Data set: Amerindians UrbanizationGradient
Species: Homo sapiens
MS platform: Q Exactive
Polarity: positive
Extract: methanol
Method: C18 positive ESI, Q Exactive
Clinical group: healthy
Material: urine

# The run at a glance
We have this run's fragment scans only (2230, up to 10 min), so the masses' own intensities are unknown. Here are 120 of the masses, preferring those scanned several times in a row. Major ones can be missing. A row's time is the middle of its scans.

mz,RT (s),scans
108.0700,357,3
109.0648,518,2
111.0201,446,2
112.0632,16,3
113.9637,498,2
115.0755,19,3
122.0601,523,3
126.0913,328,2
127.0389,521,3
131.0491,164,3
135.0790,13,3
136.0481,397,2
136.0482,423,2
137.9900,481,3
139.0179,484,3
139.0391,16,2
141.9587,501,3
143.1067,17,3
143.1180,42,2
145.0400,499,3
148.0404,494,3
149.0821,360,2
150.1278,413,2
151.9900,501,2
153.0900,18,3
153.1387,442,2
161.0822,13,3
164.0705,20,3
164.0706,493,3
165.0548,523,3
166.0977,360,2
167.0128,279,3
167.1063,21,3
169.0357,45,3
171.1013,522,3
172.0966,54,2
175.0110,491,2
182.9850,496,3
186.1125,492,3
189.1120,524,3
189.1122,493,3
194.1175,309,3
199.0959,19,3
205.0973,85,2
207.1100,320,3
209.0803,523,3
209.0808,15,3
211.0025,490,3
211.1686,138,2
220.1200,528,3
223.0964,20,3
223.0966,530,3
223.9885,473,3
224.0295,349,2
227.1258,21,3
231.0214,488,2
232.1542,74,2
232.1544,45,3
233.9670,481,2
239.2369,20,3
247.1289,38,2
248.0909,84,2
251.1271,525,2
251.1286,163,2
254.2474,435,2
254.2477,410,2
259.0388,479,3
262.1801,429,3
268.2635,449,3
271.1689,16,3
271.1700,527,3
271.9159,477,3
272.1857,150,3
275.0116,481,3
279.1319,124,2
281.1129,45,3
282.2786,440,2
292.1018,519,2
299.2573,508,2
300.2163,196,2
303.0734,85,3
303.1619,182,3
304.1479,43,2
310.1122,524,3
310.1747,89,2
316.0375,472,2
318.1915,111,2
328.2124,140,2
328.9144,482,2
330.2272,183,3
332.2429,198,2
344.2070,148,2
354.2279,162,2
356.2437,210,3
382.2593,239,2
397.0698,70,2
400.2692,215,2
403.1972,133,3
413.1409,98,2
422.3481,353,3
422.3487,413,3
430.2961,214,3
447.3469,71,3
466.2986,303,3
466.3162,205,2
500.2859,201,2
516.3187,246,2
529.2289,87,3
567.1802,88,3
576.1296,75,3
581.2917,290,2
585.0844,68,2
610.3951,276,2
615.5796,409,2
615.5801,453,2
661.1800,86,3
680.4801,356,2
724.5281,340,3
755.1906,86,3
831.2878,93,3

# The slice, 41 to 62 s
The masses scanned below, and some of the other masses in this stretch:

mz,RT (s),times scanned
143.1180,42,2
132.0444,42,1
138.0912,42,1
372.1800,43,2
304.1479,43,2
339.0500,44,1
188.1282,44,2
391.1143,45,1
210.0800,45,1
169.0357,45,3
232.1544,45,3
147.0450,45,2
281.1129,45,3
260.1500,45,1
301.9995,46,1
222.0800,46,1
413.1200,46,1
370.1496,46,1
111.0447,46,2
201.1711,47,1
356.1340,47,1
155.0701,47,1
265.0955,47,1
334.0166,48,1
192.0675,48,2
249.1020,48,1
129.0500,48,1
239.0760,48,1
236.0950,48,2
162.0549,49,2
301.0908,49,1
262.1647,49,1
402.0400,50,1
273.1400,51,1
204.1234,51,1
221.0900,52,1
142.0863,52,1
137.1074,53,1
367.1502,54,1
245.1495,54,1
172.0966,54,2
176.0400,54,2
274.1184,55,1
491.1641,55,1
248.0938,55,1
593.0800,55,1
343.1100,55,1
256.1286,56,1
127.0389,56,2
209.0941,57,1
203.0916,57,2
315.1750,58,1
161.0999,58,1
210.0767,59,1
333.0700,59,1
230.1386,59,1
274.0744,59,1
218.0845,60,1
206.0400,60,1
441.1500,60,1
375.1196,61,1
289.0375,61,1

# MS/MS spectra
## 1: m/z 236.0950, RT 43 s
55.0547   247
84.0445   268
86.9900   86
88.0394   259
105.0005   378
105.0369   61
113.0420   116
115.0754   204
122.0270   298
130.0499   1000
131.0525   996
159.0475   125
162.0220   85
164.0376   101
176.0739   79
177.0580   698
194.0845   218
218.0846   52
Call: Likely formula C9H17NO4S ([M+H]+, ion C9H18NO4S+). Confidence 1.00. Class: Carboxylic acids and derivatives.
Peak formulas, by exact mass: 55.0547 C4H7+ | 84.0445 C4H6NO+ | 86.9900 C3H3OS+ | 88.0394 C3H6NO2+ | 105.0005 C3H5O2S+ | 105.0369 C4H9OS+ | 113.0420 C6H9S+ | 115.0754 C6H11O2+ | 122.0270 C3H8NO2S+ | 130.0499 C5H8NO3+ | 131.0525 C6H11OS+ | 159.0475 C7H11O2S+ (C2H7NO2 lost) | 162.0220 C5H8NO3S+ (C4H10O lost) | 164.0376 C5H10NO3S+ (C4H8O lost) | 176.0739 C7H14NO2S+ (C2H4O2 lost) | 177.0580 C7H13O3S+ (C2H5NO lost) | 194.0845 C7H16NO3S+ (C2H2O lost) | 218.0846 C9H16NO3S+ (H2O lost)
Candidates for C9H17NO4S [M+H]+, with the chance of each: 12% 2-acetamido-3-(4-hydroxybutan-2-ylsulfanyl)propanoic acid, CC(=O)NC(CSC(C)CCO)C(=O)O | 5% CC(=O)NC(CSCC(C)CO)C(=O)O | 83% other

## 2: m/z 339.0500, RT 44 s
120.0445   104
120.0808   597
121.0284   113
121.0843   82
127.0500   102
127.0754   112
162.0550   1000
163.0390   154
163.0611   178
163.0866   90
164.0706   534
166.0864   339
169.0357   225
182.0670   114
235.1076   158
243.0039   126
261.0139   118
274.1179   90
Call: By mass alone: 127.0754 C7H11O2+, 127.0500 C5H7N2O2+, 120.0808 C8H10N+. Commonly read as 120.0808 (phenylalanine immonium), though other structures fit.

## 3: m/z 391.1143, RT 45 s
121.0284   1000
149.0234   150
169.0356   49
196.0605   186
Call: Composition C18H19N2O8+; not identified further. Confidence 0.98.
Peak formulas, by exact mass: 121.0284 C7H5O2+ | 149.0234 C8H5O3+ | 196.0605 C9H10NO4+

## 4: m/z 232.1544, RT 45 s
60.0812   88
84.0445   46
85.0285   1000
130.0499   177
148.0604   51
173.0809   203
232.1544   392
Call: Composition C11H22NO4+; not identified further. Confidence 1.00.
Peak formulas, by exact mass: 60.0812 C3H10N+ | 84.0445 C4H6NO+ | 85.0285 C4H5O2+ | 130.0499 C5H8NO3+ | 148.0604 C5H10NO4+ (C6H12 lost) | 173.0809 C8H13O4+ (C3H9N lost) | 232.1544 C11H22NO4+ (precursor)

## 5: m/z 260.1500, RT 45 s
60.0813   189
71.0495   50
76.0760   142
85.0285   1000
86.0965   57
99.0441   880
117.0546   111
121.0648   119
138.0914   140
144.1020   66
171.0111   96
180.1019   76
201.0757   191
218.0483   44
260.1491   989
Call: Fragments are those of a acylcarnitine. Mass fits CAR 5:1;O, C12H21NO5, as [M+H]+.
Peak formulas, by exact mass: 60.0813 C3H10N+ | 71.0495 C4H7O+ | 76.0760 C3H10NO+ | 85.0285 C4H5O2+ | 86.0965 C5H12N+ | 99.0441 C5H7O2+ | 117.0546 C5H9O3+ | 121.0648 C8H9O+ | 138.0914 C8H12NO+ | 144.1020 C7H14NO2+ | 180.1019 C10H14NO2+ | 201.0757 C9H13O5+ (C3H9N lost) | 260.1491 C12H22NO5+ (precursor)

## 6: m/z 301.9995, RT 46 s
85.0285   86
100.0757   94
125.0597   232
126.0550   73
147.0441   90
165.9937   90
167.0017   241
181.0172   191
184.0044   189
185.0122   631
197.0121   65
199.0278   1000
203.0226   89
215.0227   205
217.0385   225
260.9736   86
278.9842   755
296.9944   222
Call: By mass alone: 85.0285 C4H5O2+.

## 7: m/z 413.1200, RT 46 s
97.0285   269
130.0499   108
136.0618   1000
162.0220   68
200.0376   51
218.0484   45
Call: By mass alone: 130.0499 C5H8NO3+, 97.0285 C5H5O2+.

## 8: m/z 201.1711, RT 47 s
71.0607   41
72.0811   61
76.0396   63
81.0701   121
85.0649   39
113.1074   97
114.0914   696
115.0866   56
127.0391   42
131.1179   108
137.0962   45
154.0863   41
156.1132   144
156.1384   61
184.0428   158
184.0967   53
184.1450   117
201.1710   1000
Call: Likely formula C9H20N4O ([M+H]+, ion C9H21N4O+). Confidence 0.88.
Peak formulas, by exact mass: 71.0607 C3H7N2+ | 72.0811 C4H10N+ | 81.0701 C6H9+ | 85.0649 C5H9O+ | 113.1074 C6H13N2+ (C3H8N2O lost) | 114.0914 C6H12NO+ (C3H9N3 lost) | 115.0866 C5H11N2O+ (C4H10N2 lost) | 131.1179 C6H15N2O+ (C3H6N2 lost) | 156.1132 C7H14N3O+ (C2H7N lost) | 184.1450 C9H18N3O+ (NH3 lost) | 201.1710 C9H21N4O+ (precursor)
Candidates for C9H20N4O [M+H]+, with the chance of each: 7% CC(=O)NCCCCNC(=N)N(C)C (in silico) | 5% CCNC(=N)NCCCCNC(C)=O (in silico) | 88% other

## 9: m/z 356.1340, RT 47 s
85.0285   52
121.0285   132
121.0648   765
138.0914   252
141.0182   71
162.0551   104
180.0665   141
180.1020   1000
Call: Likely formula C16H21NO8 ([M+H]+, ion C16H22NO8+). Confidence 0.98.
Peak formulas, by exact mass: 85.0285 C4H5O2+ | 121.0285 C7H5O2+ | 121.0648 C8H9O+ | 138.0914 C8H12NO+ | 141.0182 C6H5O4+ | 162.0551 C9H8NO2+ | 180.0665 C9H10NO3+ | 180.1020 C10H14NO2+
Candidates for C16H21NO8 [M+H]+, with the chance of each: 21% CC(=O)NCCc1ccc(OC2OC(C(=O)O)C(O)C(O)C2O)cc1 (in silico) | 79% other

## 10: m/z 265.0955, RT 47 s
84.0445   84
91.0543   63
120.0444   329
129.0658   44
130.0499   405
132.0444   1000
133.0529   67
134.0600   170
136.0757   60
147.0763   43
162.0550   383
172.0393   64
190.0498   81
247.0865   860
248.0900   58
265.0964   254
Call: Likely formula C16H12N2O2 ([M+H]+, ion C16H13N2O2+). Confidence 0.99.
Peak formulas, by exact mass: 84.0445 C4H6NO+ | 91.0543 C7H7+ | 120.0444 C7H6NO+ | 132.0444 C8H6NO+ | 134.0600 C8H8NO+ | 162.0550 C9H8NO2+ | 172.0393 C10H6NO2+ (C6H7N lost) | 247.0865 C16H11N2O+ (H2O lost) | 265.0964 C16H13N2O2+ (precursor)
Candidates for C16H12N2O2 [M+H]+, with the chance of each: 11% 2-(3-oxo-1,2-dihydroindol-2-yl)-1,2-dihydroindol-3-one, O=C1c2ccccc2NC1C1Nc2ccccc2C1=O | 3% 1-(3-oxo-1,2-dihydroindol-2-yl)-2H-indol-3-one, O=C1CN(C2Nc3ccccc3C2=O)c2ccccc21 | 86% other

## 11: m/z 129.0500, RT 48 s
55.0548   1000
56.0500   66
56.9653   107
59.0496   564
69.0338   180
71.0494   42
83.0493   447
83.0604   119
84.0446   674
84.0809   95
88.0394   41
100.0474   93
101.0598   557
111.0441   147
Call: By mass alone: 83.0604 C4H7N2+, 56.0500 C3H6N+, 55.0548 C4H7+.

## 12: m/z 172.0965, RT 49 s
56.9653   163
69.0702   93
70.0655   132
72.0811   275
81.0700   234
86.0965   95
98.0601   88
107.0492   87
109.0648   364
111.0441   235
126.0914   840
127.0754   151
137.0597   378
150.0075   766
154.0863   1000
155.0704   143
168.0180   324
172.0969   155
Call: Composition C8H14NO3+; not identified further. Confidence 1.00.
Peak formulas, by exact mass: 69.0702 C5H9+ | 70.0655 C4H8N+ | 72.0811 C4H10N+ | 81.0700 C6H9+ (C2H5NO3 lost) | 86.0965 C5H12N+ (C3H2O3 lost) | 98.0601 C5H8NO+ (C3H6O2 lost) | 107.0492 C7H7O+ | 109.0648 C7H9O+ (CH5NO2 lost) | 111.0441 C6H7O2+ (C2H7NO lost) | 126.0914 C7H12NO+ (CH2O2 lost) | 127.0754 C7H11O2+ (CH3NO lost) | 137.0597 C8H9O2+ (H2O + NH3 lost) | 154.0863 C8H12NO2+ (H2O lost) | 155.0704 C8H11O3+ (NH3 lost) | 172.0969 C8H14NO3+ (precursor)

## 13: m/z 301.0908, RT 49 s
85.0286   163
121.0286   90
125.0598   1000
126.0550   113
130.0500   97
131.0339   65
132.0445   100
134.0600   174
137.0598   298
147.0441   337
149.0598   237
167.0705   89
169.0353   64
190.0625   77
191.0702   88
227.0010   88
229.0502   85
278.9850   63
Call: Tentative composition C13H17O8+. Confidence 0.55.
Peak formulas, by exact mass: 85.0286 C4H5O2+ | 121.0286 C7H5O2+ | 125.0598 C7H9O2+ | 131.0339 C5H7O4+ | 137.0598 C8H9O2+ | 147.0441 C9H7O2+ | 149.0598 C9H9O2+ | 167.0705 C9H11O3+ | 169.0353 C4H9O7+ | 191.0702 C11H11O3+ | 229.0502 C13H9O4+
Candidates for C13H16O8 [M+H]+, with the chance of each: 15% COc1ccc(OC2OC(C(=O)O)C(O)C(O)C2O)cc1 | 3% COc1ccccc1OC1OC(C(=O)O)C(O)C(O)C1O | 82% other

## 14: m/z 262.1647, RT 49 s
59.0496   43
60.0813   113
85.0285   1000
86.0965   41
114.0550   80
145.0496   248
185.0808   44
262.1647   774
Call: Level 3: CAR 5:0;O | C12H23NO5 | [M+H]+.
Peak formulas, by exact mass: 59.0496 C3H7O+ | 60.0813 C3H10N+ | 85.0285 C4H5O2+ | 86.0965 C5H12N+ | 114.0550 C5H8NO2+ | 145.0496 C6H9O4+ | 185.0808 C9H13O4+ | 262.1647 C12H24NO5+ (precursor)

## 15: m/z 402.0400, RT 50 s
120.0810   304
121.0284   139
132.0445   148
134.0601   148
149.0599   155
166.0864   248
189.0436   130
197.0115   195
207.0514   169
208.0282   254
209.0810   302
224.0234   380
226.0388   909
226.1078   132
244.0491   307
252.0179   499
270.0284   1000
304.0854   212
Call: By mass alone: 120.0810 C8H10N+. Commonly read as 120.0810 (phenylalanine immonium), though other structures fit.

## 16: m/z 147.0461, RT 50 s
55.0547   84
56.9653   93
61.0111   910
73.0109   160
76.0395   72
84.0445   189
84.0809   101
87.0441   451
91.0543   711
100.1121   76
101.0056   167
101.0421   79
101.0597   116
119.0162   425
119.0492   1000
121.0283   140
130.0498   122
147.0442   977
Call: By mass alone: 91.0543 C7H7+, 87.0441 C4H7O2+, 84.0809 C5H10N+, 84.0445 C4H6NO+, 55.0547 C4H7+. Commonly read as 91.0543 (benzyl or tropylium), 84.0445 (glutamate or glutamine fragment), though other structures fit.

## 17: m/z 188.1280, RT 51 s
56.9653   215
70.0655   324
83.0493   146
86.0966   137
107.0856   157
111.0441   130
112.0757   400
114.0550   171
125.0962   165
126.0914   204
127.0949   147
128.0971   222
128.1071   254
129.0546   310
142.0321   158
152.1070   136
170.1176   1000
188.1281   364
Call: Likely formula C9H17NO3 ([M+H]+, ion C9H18NO3+). Confidence 0.82.
Peak formulas, by exact mass: 70.0655 C4H8N+ | 83.0493 C5H7O+ | 86.0966 C5H12N+ | 107.0856 C8H11+ | 111.0441 C6H7O2+ | 112.0757 C6H10NO+ (C3H8O2 lost) | 114.0550 C5H8NO2+ (C4H10O lost) | 125.0962 C8H13O+ (CH5NO2 lost) | 126.0914 C7H12NO+ (C2H6O2 lost) | 128.1071 C7H14NO+ (C2H4O2 lost) | 129.0546 C6H9O3+ (C3H9N lost) | 152.1070 C9H14NO+ (2 H2O lost) | 170.1176 C9H16NO2+ (H2O lost) | 188.1281 C9H18NO3+ (precursor)
Candidates for C9H17NO3 [M+H]+, with the chance of each: 24% 8-amino-7-oxononanoic acid, CC(N)C(=O)CCCCCC(=O)O | 76% other

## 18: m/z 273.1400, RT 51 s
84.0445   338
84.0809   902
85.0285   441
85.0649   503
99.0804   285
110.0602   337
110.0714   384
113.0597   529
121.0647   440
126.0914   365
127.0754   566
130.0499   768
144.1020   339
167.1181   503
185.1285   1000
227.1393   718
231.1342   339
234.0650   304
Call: By mass alone: 167.1181 C9H15N2O+, 144.1020 C7H14NO2+, 126.0914 C7H12NO+, 110.0602 C6H8NO+, 84.0809 C5H10N+, 84.0445 C4H6NO+. Commonly read as 84.0809 (lysine or pipecolate immonium), 84.0445 (glutamate or glutamine fragment), though other structures fit.

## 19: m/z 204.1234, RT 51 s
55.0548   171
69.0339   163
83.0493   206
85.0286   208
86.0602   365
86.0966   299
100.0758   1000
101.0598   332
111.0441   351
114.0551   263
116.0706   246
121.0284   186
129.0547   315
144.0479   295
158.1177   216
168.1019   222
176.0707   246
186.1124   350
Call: Composition C9H18NO4+; not identified further. Confidence 0.99.
Peak formulas, by exact mass: 55.0548 C4H7+ | 69.0339 C4H5O+ | 83.0493 C5H7O+ | 85.0286 C4H5O2+ | 86.0602 C4H8NO+ | 86.0966 C5H12N+ | 100.0758 C5H10NO+ | 101.0598 C5H9O2+ | 111.0441 C6H7O2+ | 114.0551 C5H8NO2+ (C4H10O2 lost) | 116.0706 C5H10NO2+ (C4H8O2 lost) | 129.0547 C6H9O3+ (C3H9NO lost) | 158.1177 C8H16NO2+ (CH2O2 lost) | 168.1019 C9H14NO2+ (2 H2O lost) | 186.1124 C9H16NO3+ (H2O lost)

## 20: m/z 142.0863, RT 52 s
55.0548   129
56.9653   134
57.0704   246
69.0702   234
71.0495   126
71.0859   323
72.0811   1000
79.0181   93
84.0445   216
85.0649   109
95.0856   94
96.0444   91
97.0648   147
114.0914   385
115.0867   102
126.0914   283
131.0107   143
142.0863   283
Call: Composition C7H12NO2+; not identified further. Confidence 1.00.
Peak formulas, by exact mass: 55.0548 C4H7+ (C3H5NO2 lost) | 57.0704 C4H9+ (C3H3NO2 lost) | 69.0702 C5H9+ (C2H3NO2 lost) | 71.0495 C4H7O+ (C3H5NO lost) | 71.0859 C5H11+ (C2HNO2 lost) | 72.0811 C4H10N+ (C3H2O2 lost) | 79.0181 C5H3O+ | 84.0445 C4H6NO+ (C3H6O lost) | 85.0649 C5H9O+ (C2H3NO lost) | 96.0444 C5H6NO+ (C2H6O lost) | 97.0648 C6H9O+ (CH3NO lost) | 114.0914 C6H12NO+ (CO lost) | 142.0863 C7H12NO2+ (precursor)

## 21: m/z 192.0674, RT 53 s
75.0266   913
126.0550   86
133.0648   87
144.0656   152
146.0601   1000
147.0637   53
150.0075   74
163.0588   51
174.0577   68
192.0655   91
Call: Tentative composition C10H10NO3+.

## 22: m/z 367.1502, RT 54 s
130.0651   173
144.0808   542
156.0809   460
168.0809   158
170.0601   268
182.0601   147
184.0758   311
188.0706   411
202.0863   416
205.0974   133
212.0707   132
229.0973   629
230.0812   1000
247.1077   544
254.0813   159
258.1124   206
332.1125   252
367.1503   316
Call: Formula only (level 4): C17H22N2O7, [M+H]+.
Peak formulas, by exact mass: 130.0651 C9H8N+ | 144.0808 C10H10N+ | 156.0809 C11H10N+ | 168.0809 C12H10N+ | 170.0601 C11H8NO+ | 182.0601 C12H8NO+ | 184.0758 C12H10NO+ | 188.0706 C11H10NO2+ | 202.0863 C12H12NO2+ | 205.0974 C11H13N2O2+ | 229.0973 C13H13N2O2+ | 230.0812 C13H12NO3+ | 247.1077 C13H15N2O3+ | 254.0813 C15H12NO3+ | 258.1124 C15H16NO3+ | 332.1125 C17H18NO6+ (H2O + NH3 lost) | 367.1503 C17H23N2O7+ (precursor)

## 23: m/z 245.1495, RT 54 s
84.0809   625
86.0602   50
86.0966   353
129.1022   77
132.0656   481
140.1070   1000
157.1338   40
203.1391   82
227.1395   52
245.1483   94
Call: Likely formula C11H20N2O4 ([M+H]+, ion C11H21N2O4+). Confidence 0.94.
Peak formulas, by exact mass: 84.0809 C5H10N+ | 86.0602 C4H8NO+ | 86.0966 C5H12N+ | 129.1022 C6H13N2O+ | 132.0656 C5H10NO3+ | 140.1070 C8H14NO+ | 157.1338 C8H17N2O+ (C3H4O3 lost) | 203.1391 C9H19N2O3+ (C2H2O lost) | 227.1395 C11H19N2O3+ (H2O lost) | 245.1483 C11H21N2O4+ (precursor)
Candidates for C11H20N2O4 [M+H]+, with the chance of each: 15% 2-acetamido-6-(propanoylamino)hexanoic acid, CCC(=O)NCCCCC(NC(C)=O)C(=O)O (in silico) | 3% CCC(=O)NC(CCCCNC(C)=O)C(=O)O (in silico) | 82% other

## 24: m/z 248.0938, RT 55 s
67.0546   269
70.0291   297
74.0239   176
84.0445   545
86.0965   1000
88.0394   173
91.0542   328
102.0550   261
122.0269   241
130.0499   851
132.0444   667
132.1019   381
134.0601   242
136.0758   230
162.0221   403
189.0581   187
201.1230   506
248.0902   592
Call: Tentative composition C10H18NO4S+. This scan alone may not settle the call. Confidence 0.88.
Peak formulas, by exact mass: 67.0546 C5H7+ | 91.0542 C7H7+ | 162.0221 C5H8NO3S+ (C5H10O lost) | 189.0581 C8H13O3S+ (C2H5NO lost)

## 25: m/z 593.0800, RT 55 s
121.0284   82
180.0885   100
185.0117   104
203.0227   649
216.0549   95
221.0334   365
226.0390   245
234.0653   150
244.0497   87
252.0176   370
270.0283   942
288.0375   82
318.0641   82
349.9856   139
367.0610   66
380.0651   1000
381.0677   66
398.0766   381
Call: Tentative formulas, best first: C17H27N2O17P2+ 0.08.

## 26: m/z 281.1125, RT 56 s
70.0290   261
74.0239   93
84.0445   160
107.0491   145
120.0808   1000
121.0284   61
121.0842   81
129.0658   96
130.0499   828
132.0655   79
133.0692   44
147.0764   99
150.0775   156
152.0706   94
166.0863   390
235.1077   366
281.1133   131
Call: Likely formula C13H16N2O5 ([M+H]+, ion C13H17N2O5+). Confidence 0.97. Class: Carboxylic acids and derivatives.
Peak formulas, by exact mass: 70.0290 C3H4NO+ | 74.0239 C2H4NO2+ | 84.0445 C4H6NO+ | 107.0491 C7H7O+ | 120.0808 C8H10N+ | 121.0284 C7H5O2+ | 129.0658 C5H9N2O2+ | 130.0499 C5H8NO3+ | 132.0655 C5H10NO3+ | 147.0764 C5H11N2O3+ | 152.0706 C8H10NO2+ | 166.0863 C9H12NO2+ | 235.1077 C12H15N2O3+ (CH2O2 lost) | 281.1133 C13H17N2O5+ (precursor)
Candidates for C13H16N2O5 [M+H]+, with the chance of each: 10% 3-hydroxyphenylacetoylglutamine, NC(=O)CCC(NC(=O)Cc1cccc(O)c1)C(=O)O | 6% NC(=O)CCC(NC(=O)Cc1ccc(O)cc1)C(=O)O (in silico) | 84% other

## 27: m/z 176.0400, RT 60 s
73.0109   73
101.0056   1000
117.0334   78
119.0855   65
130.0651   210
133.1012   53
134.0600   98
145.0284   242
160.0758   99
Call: By mass alone: 130.0651 C9H8N+. Commonly read as 130.0651 (indole methylene), though other structures fit.

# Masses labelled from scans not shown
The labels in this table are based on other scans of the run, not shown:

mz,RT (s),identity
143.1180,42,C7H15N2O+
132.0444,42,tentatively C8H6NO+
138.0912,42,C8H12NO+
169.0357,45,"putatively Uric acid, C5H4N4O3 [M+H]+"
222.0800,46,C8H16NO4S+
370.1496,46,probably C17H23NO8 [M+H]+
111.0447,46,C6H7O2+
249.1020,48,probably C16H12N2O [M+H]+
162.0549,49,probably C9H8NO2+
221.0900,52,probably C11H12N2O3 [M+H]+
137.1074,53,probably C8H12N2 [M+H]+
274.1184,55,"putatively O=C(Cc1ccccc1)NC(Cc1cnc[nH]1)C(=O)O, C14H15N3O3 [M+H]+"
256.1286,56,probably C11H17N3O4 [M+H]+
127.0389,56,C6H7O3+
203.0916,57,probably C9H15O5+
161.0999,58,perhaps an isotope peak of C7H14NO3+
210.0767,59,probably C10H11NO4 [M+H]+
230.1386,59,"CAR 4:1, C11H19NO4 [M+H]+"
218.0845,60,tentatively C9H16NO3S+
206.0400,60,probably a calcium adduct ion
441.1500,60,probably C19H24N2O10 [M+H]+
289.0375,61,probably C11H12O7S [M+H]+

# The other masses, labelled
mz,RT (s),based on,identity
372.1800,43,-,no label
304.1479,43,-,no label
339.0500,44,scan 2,no label
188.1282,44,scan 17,probably C9H17NO3 [M+H]+
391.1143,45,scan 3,C18H19N2O8+
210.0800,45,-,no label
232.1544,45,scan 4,C11H22NO4+
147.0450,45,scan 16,no label
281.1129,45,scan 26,probably C13H16N2O5 [M+H]+
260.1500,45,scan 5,"CAR 5:1;O, C12H21NO5 [M+H]+"
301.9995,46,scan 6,no label
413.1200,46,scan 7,no label
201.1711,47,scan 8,probably C9H20N4O [M+H]+
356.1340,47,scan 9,probably C16H21NO8 [M+H]+
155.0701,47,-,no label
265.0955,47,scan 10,probably C16H12N2O2 [M+H]+
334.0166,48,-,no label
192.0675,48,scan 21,tentatively C10H10NO3+
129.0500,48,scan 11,no label
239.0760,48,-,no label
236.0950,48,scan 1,probably C9H17NO4S [M+H]+
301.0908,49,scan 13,tentatively C13H17O8+
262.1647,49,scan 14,"CAR 5:0;O, C12H23NO5 [M+H]+"
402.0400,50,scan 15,no label
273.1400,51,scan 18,no label
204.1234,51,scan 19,C9H18NO4+
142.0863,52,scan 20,C7H12NO2+
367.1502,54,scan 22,probably C17H22N2O7 [M+H]+
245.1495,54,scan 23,probably C11H20N2O4 [M+H]+
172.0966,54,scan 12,C8H14NO3+
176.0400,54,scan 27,no label
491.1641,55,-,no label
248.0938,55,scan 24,tentatively C10H18NO4S+
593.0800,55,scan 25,no label
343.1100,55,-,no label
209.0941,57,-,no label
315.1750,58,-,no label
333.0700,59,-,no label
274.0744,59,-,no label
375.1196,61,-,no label